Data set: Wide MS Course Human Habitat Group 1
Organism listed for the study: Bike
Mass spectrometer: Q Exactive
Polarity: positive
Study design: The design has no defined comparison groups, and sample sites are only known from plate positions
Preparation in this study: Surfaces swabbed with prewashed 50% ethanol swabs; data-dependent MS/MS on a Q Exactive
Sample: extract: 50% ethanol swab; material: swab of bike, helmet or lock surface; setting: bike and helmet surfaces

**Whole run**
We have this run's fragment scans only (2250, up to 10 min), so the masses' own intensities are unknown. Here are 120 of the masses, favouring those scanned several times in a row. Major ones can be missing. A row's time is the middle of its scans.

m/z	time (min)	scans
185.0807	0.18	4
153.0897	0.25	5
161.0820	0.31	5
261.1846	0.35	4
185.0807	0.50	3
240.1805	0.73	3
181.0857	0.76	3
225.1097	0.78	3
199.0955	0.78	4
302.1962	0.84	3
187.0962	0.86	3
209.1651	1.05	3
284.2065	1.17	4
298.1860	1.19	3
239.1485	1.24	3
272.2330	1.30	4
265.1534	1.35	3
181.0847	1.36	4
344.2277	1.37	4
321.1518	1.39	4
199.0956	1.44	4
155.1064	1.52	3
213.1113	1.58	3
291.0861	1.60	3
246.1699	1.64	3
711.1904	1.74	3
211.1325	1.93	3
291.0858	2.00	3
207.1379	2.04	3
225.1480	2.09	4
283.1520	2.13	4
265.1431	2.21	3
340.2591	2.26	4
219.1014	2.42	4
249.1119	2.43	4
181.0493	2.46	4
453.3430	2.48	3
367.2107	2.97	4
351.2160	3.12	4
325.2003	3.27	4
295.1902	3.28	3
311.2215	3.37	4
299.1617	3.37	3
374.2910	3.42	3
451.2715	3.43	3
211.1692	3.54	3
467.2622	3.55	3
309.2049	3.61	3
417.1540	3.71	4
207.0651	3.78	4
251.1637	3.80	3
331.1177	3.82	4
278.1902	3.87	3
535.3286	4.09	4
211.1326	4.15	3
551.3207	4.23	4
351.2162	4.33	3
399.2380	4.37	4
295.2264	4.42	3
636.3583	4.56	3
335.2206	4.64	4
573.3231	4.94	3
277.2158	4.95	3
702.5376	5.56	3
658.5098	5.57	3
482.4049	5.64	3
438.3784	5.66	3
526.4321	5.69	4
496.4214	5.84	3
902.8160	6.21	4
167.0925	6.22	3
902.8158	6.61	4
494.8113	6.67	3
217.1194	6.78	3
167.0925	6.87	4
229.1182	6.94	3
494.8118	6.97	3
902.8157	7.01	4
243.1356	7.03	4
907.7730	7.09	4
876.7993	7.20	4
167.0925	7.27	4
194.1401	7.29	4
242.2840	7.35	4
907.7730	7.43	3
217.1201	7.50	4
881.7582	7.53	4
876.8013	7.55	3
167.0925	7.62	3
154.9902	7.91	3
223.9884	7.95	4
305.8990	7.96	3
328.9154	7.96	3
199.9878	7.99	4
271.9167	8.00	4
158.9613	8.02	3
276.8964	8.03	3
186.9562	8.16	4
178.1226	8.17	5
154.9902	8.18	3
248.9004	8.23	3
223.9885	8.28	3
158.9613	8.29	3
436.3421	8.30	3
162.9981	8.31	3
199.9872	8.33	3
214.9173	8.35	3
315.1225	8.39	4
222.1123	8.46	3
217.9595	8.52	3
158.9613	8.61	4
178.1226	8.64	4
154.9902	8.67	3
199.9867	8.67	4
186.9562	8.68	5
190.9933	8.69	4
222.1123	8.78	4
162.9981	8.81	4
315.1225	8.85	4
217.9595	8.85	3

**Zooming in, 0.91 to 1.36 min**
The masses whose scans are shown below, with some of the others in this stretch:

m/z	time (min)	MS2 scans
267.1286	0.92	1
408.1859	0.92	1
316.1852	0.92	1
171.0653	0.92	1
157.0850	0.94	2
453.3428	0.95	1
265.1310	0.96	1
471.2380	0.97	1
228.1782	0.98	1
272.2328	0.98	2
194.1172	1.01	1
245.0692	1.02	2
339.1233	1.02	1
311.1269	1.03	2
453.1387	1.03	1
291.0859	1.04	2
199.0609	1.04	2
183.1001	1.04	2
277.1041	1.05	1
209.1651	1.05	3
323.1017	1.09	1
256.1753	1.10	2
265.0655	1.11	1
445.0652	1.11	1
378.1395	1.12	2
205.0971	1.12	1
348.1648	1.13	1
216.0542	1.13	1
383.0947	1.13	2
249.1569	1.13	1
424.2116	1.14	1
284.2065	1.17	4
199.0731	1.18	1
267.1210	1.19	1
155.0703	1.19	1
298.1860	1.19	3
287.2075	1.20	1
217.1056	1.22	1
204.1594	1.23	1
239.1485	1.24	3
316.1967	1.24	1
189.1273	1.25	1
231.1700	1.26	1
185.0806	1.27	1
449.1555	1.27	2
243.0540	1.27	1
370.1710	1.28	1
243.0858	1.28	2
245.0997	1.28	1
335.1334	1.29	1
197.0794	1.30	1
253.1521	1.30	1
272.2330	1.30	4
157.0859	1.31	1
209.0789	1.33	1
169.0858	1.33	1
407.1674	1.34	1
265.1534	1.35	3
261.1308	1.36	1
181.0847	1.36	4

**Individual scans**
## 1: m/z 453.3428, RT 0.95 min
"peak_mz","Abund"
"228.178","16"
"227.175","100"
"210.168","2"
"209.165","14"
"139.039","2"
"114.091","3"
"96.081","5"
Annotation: Best ion formula, uncertain: C24H45N4O4+.
Annotated peaks: 96.081 C6H10N+; 209.165 C12H21N2O+; 227.175 C12H23N2O2+

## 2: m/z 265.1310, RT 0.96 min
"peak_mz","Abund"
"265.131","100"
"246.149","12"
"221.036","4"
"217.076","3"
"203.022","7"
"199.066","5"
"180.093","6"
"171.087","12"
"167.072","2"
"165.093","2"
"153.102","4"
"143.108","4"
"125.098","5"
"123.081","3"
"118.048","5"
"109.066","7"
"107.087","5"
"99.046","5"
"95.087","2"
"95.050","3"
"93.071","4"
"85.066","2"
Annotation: Low-mass fragments fit 171.087 C6H11N4O2+. Formula: undetermined. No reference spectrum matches.

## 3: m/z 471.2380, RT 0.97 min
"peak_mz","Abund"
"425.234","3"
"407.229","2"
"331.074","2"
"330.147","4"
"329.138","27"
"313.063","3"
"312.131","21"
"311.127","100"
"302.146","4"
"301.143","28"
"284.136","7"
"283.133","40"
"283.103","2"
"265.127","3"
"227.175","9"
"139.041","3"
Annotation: Formula: undetermined. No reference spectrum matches.

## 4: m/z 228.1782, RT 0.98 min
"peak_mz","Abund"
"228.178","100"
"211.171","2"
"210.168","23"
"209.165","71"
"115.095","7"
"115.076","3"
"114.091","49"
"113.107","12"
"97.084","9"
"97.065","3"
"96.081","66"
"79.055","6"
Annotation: Ion formula C12H23N2O2+; adduct and structure open. What was isolated is the M+1 isotope of that ion.

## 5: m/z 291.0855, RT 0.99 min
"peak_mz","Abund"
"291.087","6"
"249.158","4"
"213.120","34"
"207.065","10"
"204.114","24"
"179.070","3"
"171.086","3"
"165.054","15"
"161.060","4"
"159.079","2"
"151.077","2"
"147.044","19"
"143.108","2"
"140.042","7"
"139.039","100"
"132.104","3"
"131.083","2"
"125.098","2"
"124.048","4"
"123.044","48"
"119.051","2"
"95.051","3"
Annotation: [M+H]+ of C15H14O6, probably epicatechin, Oc1cc(O)c2c(c1)OC(c1ccc(O)c(O)c1)C(O)C2. Likely class: Flavonoids.
Annotated peaks: 123.044 C7H7O2+; 139.039 C7H7O3+; 147.044 C9H7O2+; 165.054 C9H9O3+; 207.065 C11H11O4+ (loss of C4H4O2); 291.087 precursor
Structure candidates for C15H14O6 [M+H]+, most likely first: epicatechin, Oc1cc(O)c2c(c1)OC(c1ccc(O)c(O)c1)C(O)C2, p=80%; none of these, p=20%

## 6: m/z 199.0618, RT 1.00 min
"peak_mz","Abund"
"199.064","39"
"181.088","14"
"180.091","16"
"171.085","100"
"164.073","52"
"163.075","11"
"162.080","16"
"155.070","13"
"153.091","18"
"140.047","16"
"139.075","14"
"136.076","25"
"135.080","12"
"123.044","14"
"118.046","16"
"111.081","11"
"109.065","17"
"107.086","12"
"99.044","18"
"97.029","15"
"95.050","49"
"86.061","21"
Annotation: Low-mass fragments fit 123.044 C7H7O2+, 111.081 C7H11O+, 109.065 C7H9O+, 107.086 C8H11+, 99.044 C5H7O2+, 97.029 C5H5O2+, 95.050 C6H7O+, 86.061 C4H8NO+. Formula: undetermined. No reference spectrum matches.

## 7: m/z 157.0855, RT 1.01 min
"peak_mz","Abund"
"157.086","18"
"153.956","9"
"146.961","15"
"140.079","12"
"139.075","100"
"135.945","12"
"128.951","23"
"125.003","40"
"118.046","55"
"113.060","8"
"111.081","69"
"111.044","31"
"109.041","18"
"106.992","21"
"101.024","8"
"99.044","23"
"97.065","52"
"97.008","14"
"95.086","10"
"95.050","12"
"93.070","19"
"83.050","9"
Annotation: Likely formula C8H12O3 ([M+H]+, ion C8H13O3+).
Annotated peaks: 83.050 C5H7O+ (loss of C3H6O2); 93.070 C7H9+ (loss of CH2O2 + H2O); 95.050 C6H7O+ (loss of C2H6O2); 95.086 C7H11+ (loss of CH2O3); 97.065 C6H9O+ (loss of C2H4O2); 99.044 C5H7O2+ (loss of C3H6O); 101.024 C4H5O3+ (loss of C4H8); 111.044 C6H7O2+ (loss of C2H6O); 111.081 C7H11O+ (loss of CH2O2); 113.060 C6H9O2+ (loss of C2H4O); 139.075 C8H11O2+ (loss of H2O); 157.086 precursor

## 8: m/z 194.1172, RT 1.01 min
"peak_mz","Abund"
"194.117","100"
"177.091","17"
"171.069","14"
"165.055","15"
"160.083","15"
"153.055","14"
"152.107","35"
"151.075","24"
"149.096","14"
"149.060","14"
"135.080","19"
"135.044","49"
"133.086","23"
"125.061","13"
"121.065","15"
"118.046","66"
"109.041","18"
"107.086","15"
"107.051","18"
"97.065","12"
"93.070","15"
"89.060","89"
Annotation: Likely formula C11H15NO2 ([M+H]+, ion C11H16NO2+).
Annotated peaks: 93.070 C7H9+; 97.065 C6H9O+ (loss of C5H7NO); 107.086 C8H11+ (loss of C3H5NO2); 121.065 C8H9O+ (loss of C3H7NO); 135.044 C8H7O2+ (loss of C3H9N); 149.060 C9H9O2+ (loss of C2H7N); 149.096 C10H13O+ (loss of CH3NO); 151.075 C9H11O2+ (loss of C2H5N); 152.107 C9H14NO+ (loss of C2H2O); 177.091 C11H13O2+ (loss of NH3); 194.117 precursor

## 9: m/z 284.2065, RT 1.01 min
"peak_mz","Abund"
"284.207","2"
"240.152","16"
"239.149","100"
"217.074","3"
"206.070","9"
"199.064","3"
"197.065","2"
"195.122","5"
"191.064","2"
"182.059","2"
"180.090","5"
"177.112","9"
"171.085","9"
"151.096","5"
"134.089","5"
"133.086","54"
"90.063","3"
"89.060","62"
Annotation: Tentatively 3,6,9,12,15-Pentaoxaheptadecan-1-ol, CCOCCOCCOCCOCCOCCO (C12H26O6, [M+NH4]+).
Annotated peaks: 89.060 C4H9O2+; 133.086 C6H13O3+; 151.096 C6H15O4+; 195.122 C8H19O5+ (loss of C4H11NO); 239.149 C10H23O6+ (loss of C2H7N); 284.207 precursor
Structure candidates for C12H26O6 [M+NH4]+, most likely first: 3,6,9,12,15-Pentaoxaheptadecan-1-ol, CCOCCOCCOCCOCCOCCO, p=54%; none of these, p=46%

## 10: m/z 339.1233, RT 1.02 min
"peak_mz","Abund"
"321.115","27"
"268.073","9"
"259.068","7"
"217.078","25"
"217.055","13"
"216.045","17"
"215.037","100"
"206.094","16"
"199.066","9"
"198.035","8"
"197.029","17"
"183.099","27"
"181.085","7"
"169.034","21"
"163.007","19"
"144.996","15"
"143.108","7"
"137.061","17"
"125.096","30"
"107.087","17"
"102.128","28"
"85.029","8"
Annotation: Losses from the precursor: H2O to 321.115. Low-mass fragments fit 125.096 C8H13O+, 102.128 C6H16N+. Formula: undetermined. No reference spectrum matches.

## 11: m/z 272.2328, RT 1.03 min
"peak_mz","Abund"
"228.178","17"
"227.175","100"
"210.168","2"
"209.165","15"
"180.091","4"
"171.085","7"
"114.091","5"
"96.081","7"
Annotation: Losses from the precursor: C2H7N to 227.175. Low-mass fragments fit 96.081 C6H10N+. Candidate ion formulas, none certain: C14H30N3O2+, score 0.49. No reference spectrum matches.

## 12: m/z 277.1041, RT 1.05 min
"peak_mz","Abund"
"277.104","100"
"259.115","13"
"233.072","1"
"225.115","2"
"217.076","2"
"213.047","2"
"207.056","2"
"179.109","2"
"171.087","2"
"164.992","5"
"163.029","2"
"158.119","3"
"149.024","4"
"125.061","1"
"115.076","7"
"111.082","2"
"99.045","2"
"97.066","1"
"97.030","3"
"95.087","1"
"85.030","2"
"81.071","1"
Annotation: Best ion formula, uncertain: C10H22KO6+. This ion alone may not settle the call.

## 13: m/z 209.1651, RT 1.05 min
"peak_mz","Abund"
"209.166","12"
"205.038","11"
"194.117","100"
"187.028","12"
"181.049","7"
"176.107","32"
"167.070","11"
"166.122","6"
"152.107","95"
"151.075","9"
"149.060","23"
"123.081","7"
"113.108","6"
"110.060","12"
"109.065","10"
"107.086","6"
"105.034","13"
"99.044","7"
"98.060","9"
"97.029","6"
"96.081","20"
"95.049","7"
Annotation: Best ion formula, uncertain: C12H21N2O+. A better scan would help confirm this. Some main peaks are unassigned, so the spectrum may be mixed.

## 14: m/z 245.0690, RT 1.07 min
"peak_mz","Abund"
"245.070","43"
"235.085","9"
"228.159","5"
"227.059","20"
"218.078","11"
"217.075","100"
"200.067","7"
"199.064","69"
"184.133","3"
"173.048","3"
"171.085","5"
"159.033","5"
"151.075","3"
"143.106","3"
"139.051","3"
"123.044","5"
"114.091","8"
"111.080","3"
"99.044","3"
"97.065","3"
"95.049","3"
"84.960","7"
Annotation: Reads as metal adduct ion.

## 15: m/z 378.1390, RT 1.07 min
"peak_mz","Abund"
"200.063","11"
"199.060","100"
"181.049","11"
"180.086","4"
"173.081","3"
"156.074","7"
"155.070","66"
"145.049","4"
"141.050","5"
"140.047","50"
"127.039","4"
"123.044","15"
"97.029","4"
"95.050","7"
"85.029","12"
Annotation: [M+NH4]+ of C15H20O10: Glucosyringic acid, COc1cc(C(=O)O)cc(OC)c1OC1OC(CO)C(O)C(O)C1O, or an isomer much like it. Likely class: Tannins.
Annotated peaks: 85.029 C4H5O2+; 95.050 C6H7O+; 123.044 C7H7O2+; 140.047 C7H8O3+•; 145.049 C6H9O4+; 155.070 C8H11O3+; 180.086 C6H14NO5+; 181.049 C9H9O4+; 199.060 C9H11O5+
Structure candidates for C15H20O10 [M+NH4]+, most likely first: Glucosyringic acid, COc1cc(C(=O)O)cc(OC)c1OC1OC(CO)C(O)C(O)C1O, p=40%; Benzoic acid + 1O, 2MeO, O-Hex, COc1cc(C(=O)OC2OC(CO)C(O)C(O)C2O)cc(OC)c1O, p=12%; none of these, p=48%

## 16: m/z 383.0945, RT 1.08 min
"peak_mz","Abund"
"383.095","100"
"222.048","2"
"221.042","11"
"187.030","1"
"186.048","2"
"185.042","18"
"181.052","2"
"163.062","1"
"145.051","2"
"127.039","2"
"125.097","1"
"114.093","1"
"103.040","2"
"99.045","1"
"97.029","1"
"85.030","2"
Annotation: Comes out with scan 15, and the two masses fit one molecule, C15H20O10, as [M+NH4]+ there and [M+Na]+ here. From this scan alone: [M+Na]+ of C15H20O10; probably Benzoic acid + 1O, 2MeO, O-Hex, COc1cc(C(=O)OC2OC(CO)C(O)C(O)C2O)cc(OC)c1O or a near isomer. Likely class: Tannins.
Annotated peaks: 97.029 C5H5O2+; 127.039 C6H7O3+; 185.042 C6H10NaO5+; 221.042 C9H10NaO5+; 383.095 precursor
Structure candidates for C15H20O10 [M+Na]+, most likely first: Benzoic acid + 1O, 2MeO, O-Hex, COc1cc(C(=O)OC2OC(CO)C(O)C(O)C2O)cc(OC)c1O, p=13%; Glucosyringic acid, COc1cc(C(=O)O)cc(OC)c1OC1OC(CO)C(O)C(O)C1O, p=4%; none of these, p=83%

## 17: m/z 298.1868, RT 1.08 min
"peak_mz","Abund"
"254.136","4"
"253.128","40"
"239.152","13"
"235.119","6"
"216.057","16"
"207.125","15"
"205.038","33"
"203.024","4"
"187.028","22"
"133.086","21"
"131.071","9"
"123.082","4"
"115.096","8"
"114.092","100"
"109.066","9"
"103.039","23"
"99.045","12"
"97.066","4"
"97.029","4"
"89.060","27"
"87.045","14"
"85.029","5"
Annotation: Best ion formula, uncertain: C12H28NO7+. A better scan would help confirm this.
Annotated peaks: 85.029 C4H5O2+; 89.060 C4H9O2+; 103.039 C4H7O3+; 131.071 C6H11O3+; 133.086 C6H13O3+; 207.125 C12H17NO2+•; 235.119 C10H19O6+; 253.128 C10H21O7+ (loss of C2H7N)

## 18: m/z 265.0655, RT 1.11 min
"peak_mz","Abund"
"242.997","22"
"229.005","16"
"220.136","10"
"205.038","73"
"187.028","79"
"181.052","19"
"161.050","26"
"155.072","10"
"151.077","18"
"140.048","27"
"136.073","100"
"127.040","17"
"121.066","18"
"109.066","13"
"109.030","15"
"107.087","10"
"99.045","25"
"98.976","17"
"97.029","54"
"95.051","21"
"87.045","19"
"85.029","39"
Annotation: Low-mass fragments fit 109.066 C7H9O+, 97.029 C5H5O2+, 85.029 C4H5O2+. Formula: undetermined. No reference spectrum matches.

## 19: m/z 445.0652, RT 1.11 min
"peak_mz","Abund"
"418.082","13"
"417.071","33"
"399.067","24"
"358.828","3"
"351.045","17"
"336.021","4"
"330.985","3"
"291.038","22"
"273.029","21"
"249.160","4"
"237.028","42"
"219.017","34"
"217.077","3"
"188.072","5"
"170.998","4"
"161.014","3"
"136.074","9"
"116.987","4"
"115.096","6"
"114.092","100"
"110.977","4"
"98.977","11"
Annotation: Reads as iron adduct ion (FeC14H21N4O9+).

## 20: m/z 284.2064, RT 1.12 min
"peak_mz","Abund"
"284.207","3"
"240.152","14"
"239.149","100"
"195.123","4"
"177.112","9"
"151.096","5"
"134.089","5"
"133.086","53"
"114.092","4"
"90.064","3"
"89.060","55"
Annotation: Tentatively 3,6,9,12,15-Pentaoxaheptadecan-1-ol, CCOCCOCCOCCOCCOCCO (C12H26O6, [M+NH4]+). Likely class: Organooxygen compounds.
Annotated peaks: 89.060 C4H9O2+; 133.086 C6H13O3+; 151.096 C6H15O4+; 195.123 C8H19O5+ (loss of C4H11NO); 239.149 C10H23O6+ (loss of C2H7N); 284.207 precursor
Structure candidates for C12H26O6 [M+NH4]+, most likely first: 3,6,9,12,15-Pentaoxaheptadecan-1-ol, CCOCCOCCOCCOCCOCCO, p=55%; none of these, p=45%

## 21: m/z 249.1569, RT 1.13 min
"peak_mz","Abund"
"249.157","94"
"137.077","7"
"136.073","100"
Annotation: Ion formula C12H22N2NaO2+; adduct and structure open.
Annotated peaks: 136.073 C6H11NNaO+; 249.157 precursor

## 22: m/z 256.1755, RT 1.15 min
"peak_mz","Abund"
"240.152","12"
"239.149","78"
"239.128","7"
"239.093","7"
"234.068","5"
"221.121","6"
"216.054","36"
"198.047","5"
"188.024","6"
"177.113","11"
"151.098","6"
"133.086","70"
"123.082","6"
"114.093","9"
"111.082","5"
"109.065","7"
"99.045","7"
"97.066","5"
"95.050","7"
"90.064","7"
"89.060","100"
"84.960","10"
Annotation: Tentatively pentaethylene glycol, OCCOCCOCCOCCOCCO (C10H22O6, [M+NH4]+).
Annotated peaks: 89.060 C4H9O2+; 95.050 C6H7O+; 99.045 C5H7O2+; 109.065 C7H9O+; 133.086 C6H13O3+; 177.113 C8H17O4+; 239.149 C10H23O6+ (loss of NH3)
Structure candidates for C10H22O6 [M+NH4]+, most likely first: pentaethylene glycol, OCCOCCOCCOCCOCCO, p=52%; none of these, p=48%

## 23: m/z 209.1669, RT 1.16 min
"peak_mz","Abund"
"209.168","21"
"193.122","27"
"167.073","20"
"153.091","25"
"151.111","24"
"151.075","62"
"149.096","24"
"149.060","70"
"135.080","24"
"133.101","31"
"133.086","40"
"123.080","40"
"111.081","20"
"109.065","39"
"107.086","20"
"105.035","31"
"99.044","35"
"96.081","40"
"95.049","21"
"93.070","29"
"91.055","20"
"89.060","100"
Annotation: Low-mass fragments fit 111.081 C7H11O+, 109.065 C7H9O+, 107.086 C8H11+, 96.081 C6H10N+, 95.049 C6H7O+, 93.070 C7H9+, 91.055 C7H7+. Possible markers: 91.055 (benzyl or tropylium). Formula: undetermined. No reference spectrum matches.

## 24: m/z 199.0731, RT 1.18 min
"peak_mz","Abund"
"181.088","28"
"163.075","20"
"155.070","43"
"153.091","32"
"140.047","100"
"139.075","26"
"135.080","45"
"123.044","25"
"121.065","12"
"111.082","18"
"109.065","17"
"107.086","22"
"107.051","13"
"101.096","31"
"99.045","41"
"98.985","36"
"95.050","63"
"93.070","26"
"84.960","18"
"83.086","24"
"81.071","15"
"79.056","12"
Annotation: Best ion formula, uncertain: C6H16O5P+. Some main peaks are unassigned, so the spectrum may be mixed.

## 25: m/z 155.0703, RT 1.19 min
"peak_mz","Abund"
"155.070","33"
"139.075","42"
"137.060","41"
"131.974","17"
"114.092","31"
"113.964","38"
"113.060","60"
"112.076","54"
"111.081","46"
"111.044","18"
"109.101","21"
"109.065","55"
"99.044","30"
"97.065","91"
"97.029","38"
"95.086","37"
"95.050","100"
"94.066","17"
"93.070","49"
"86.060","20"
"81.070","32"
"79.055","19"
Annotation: Ion formula C8H11O3+; adduct and structure open.
Annotated peaks: 79.055 C6H7+ (loss of C2H4O3); 81.070 C6H9+ (loss of C2H2O3); 93.070 C7H9+ (loss of CH2O3); 95.050 C6H7O+ (loss of C2H4O2); 97.029 C5H5O2+ (loss of C3H6O); 97.065 C6H9O+ (loss of C2H2O2); 99.044 C5H7O2+ (loss of C3H4O); 109.065 C7H9O+ (loss of CH2O2); 111.044 C6H7O2+ (loss of C2H4O); 111.081 C7H11O+ (loss of CO2); 113.060 C6H9O2+ (loss of C2H2O); 137.060 C8H9O2+ (loss of H2O); 155.070 precursor

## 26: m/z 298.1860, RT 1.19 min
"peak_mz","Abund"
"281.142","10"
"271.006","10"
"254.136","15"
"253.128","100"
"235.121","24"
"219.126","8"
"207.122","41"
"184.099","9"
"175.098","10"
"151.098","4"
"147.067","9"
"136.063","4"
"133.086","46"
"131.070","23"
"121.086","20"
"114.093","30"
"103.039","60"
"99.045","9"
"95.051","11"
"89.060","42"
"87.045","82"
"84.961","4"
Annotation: Likely formula C12H24O7 ([M+NH4]+, ion C12H28NO7+). A better scan would help confirm this.
Annotated peaks: 87.045 C4H7O2+; 89.060 C4H9O2+; 103.039 C4H7O3+; 121.086 C5H13O3+; 131.070 C6H11O3+; 133.086 C6H13O3+; 207.122 C9H19O5+ (loss of C3H9NO2); 253.128 C10H21O7+ (loss of C2H7N)

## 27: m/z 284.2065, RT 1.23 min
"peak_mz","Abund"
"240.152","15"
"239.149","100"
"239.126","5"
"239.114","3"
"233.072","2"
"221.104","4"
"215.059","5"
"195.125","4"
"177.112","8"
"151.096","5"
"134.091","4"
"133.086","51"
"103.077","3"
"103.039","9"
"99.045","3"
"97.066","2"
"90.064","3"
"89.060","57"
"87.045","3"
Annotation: Tentatively 3,6,9,12,15-Pentaoxaheptadecan-1-ol, CCOCCOCCOCCOCCOCCO (C12H26O6, [M+NH4]+). Likely class: Organooxygen compounds.
Annotated peaks: 89.060 C4H9O2+; 103.039 C4H7O3+; 133.086 C6H13O3+; 151.096 C6H15O4+; 239.149 C10H23O6+ (loss of C2H7N)
Structure candidates for C12H26O6 [M+NH4]+, most likely first: 3,6,9,12,15-Pentaoxaheptadecan-1-ol, CCOCCOCCOCCOCCOCCO, p=54%; none of these, p=46%

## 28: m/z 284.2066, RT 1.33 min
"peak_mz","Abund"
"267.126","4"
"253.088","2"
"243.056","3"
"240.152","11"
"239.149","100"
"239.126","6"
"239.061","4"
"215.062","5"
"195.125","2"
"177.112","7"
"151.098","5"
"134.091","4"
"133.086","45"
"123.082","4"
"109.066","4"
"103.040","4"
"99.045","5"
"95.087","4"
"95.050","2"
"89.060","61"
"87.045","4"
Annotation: Likely formula C12H26O6 ([M+NH4]+, ion C12H30NO6+). A better scan would help confirm this.
Annotated peaks: 89.060 C4H9O2+; 133.086 C6H13O3+; 239.149 C10H23O6+ (loss of C2H7N)
Structure candidates for C12H26O6 [M+NH4]+, most likely first: 3,6,9,12,15-Pentaoxaheptadecan-1-ol, CCOCCOCCOCCOCCOCCO, p=25%; none of these, p=75%

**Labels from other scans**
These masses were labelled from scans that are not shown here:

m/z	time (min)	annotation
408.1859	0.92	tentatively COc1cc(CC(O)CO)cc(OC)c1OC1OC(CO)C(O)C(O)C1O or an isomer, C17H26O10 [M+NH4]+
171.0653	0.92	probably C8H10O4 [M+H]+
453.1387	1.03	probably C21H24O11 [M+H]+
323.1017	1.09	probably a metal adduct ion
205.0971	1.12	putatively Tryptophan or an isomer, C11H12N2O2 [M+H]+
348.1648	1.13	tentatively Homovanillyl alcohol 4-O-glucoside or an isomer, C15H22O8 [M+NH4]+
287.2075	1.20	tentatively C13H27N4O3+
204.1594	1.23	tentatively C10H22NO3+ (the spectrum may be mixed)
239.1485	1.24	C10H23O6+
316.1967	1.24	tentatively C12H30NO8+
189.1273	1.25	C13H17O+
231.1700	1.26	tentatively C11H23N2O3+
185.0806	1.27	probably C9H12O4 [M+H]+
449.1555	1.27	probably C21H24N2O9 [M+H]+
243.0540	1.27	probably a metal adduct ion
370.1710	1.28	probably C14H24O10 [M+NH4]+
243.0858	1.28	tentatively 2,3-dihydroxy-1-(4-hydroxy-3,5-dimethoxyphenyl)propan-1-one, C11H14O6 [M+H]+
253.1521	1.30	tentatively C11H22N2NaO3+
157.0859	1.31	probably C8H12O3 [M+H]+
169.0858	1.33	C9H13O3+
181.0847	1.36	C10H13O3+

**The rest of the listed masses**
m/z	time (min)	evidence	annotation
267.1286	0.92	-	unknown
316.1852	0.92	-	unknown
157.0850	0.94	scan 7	probably C8H12O3 [M+H]+
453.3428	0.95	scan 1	tentatively C24H45N4O4+
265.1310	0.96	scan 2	unknown
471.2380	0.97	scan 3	unknown
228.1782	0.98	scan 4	perhaps an isotope peak of C12H23N2O2+
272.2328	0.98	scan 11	unknown
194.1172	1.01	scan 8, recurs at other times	probably C11H15NO2 [M+H]+ (perhaps background, or a peak's tail)
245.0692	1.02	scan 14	probably a metal adduct ion
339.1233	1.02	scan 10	unknown
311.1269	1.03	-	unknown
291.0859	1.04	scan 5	likely epicatechin, C15H14O6 [M+H]+
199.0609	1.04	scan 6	unknown
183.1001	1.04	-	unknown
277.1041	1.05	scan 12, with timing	probably [M+K]+ of the molecule that gives 256.1753 (tentatively pentaethylene glycol), usually a lab contaminant
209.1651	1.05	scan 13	tentatively C12H21N2O+ (the spectrum may be mixed)
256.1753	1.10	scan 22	tentatively pentaethylene glycol, C10H22O6 [M+NH4]+, usually a lab contaminant
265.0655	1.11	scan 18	unknown
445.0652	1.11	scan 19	probably an iron adduct ion
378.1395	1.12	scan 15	Glucosyringic acid or an isomer, C15H20O10 [M+NH4]+
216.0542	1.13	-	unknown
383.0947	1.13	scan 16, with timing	likely Benzoic acid + 1O, 2MeO, O-Hex or an isomer, C15H20O10 [M+Na]+, though it may just be [M+Na]+ of the molecule that gives 378.1395 (Glucosyringic acid or an isomer)
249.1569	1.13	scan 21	C12H22N2NaO2+
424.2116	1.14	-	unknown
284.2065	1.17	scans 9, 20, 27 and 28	tentatively 3,6,9,12,15-Pentaoxaheptadecan-1-ol, C12H26O6 [M+NH4]+, usually a lab contaminant
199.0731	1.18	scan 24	tentatively C6H16O5P+ (the spectrum may be mixed)
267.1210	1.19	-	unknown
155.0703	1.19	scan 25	C8H11O3+
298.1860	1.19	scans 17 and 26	probably C12H24O7 [M+NH4]+
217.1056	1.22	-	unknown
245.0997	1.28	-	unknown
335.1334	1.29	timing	probably [M+H-H2O]+ of the molecule that gives 370.1710 (C14H24O10)
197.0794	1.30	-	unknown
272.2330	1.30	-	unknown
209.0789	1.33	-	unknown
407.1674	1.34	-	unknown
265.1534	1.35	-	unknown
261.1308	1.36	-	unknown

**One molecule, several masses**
- At 1.10 min, 2 masses probably come from one molecule, tentatively pentaethylene glycol (C10H22O6), usually a lab contaminant: 256.1753 [M+NH4]+ and 277.1041 [M+K]+.
- At 1.28 min, 2 masses probably come from one molecule, C14H24O10: 370.1710 [M+NH4]+ and 335.1334 [M+H-H2O]+.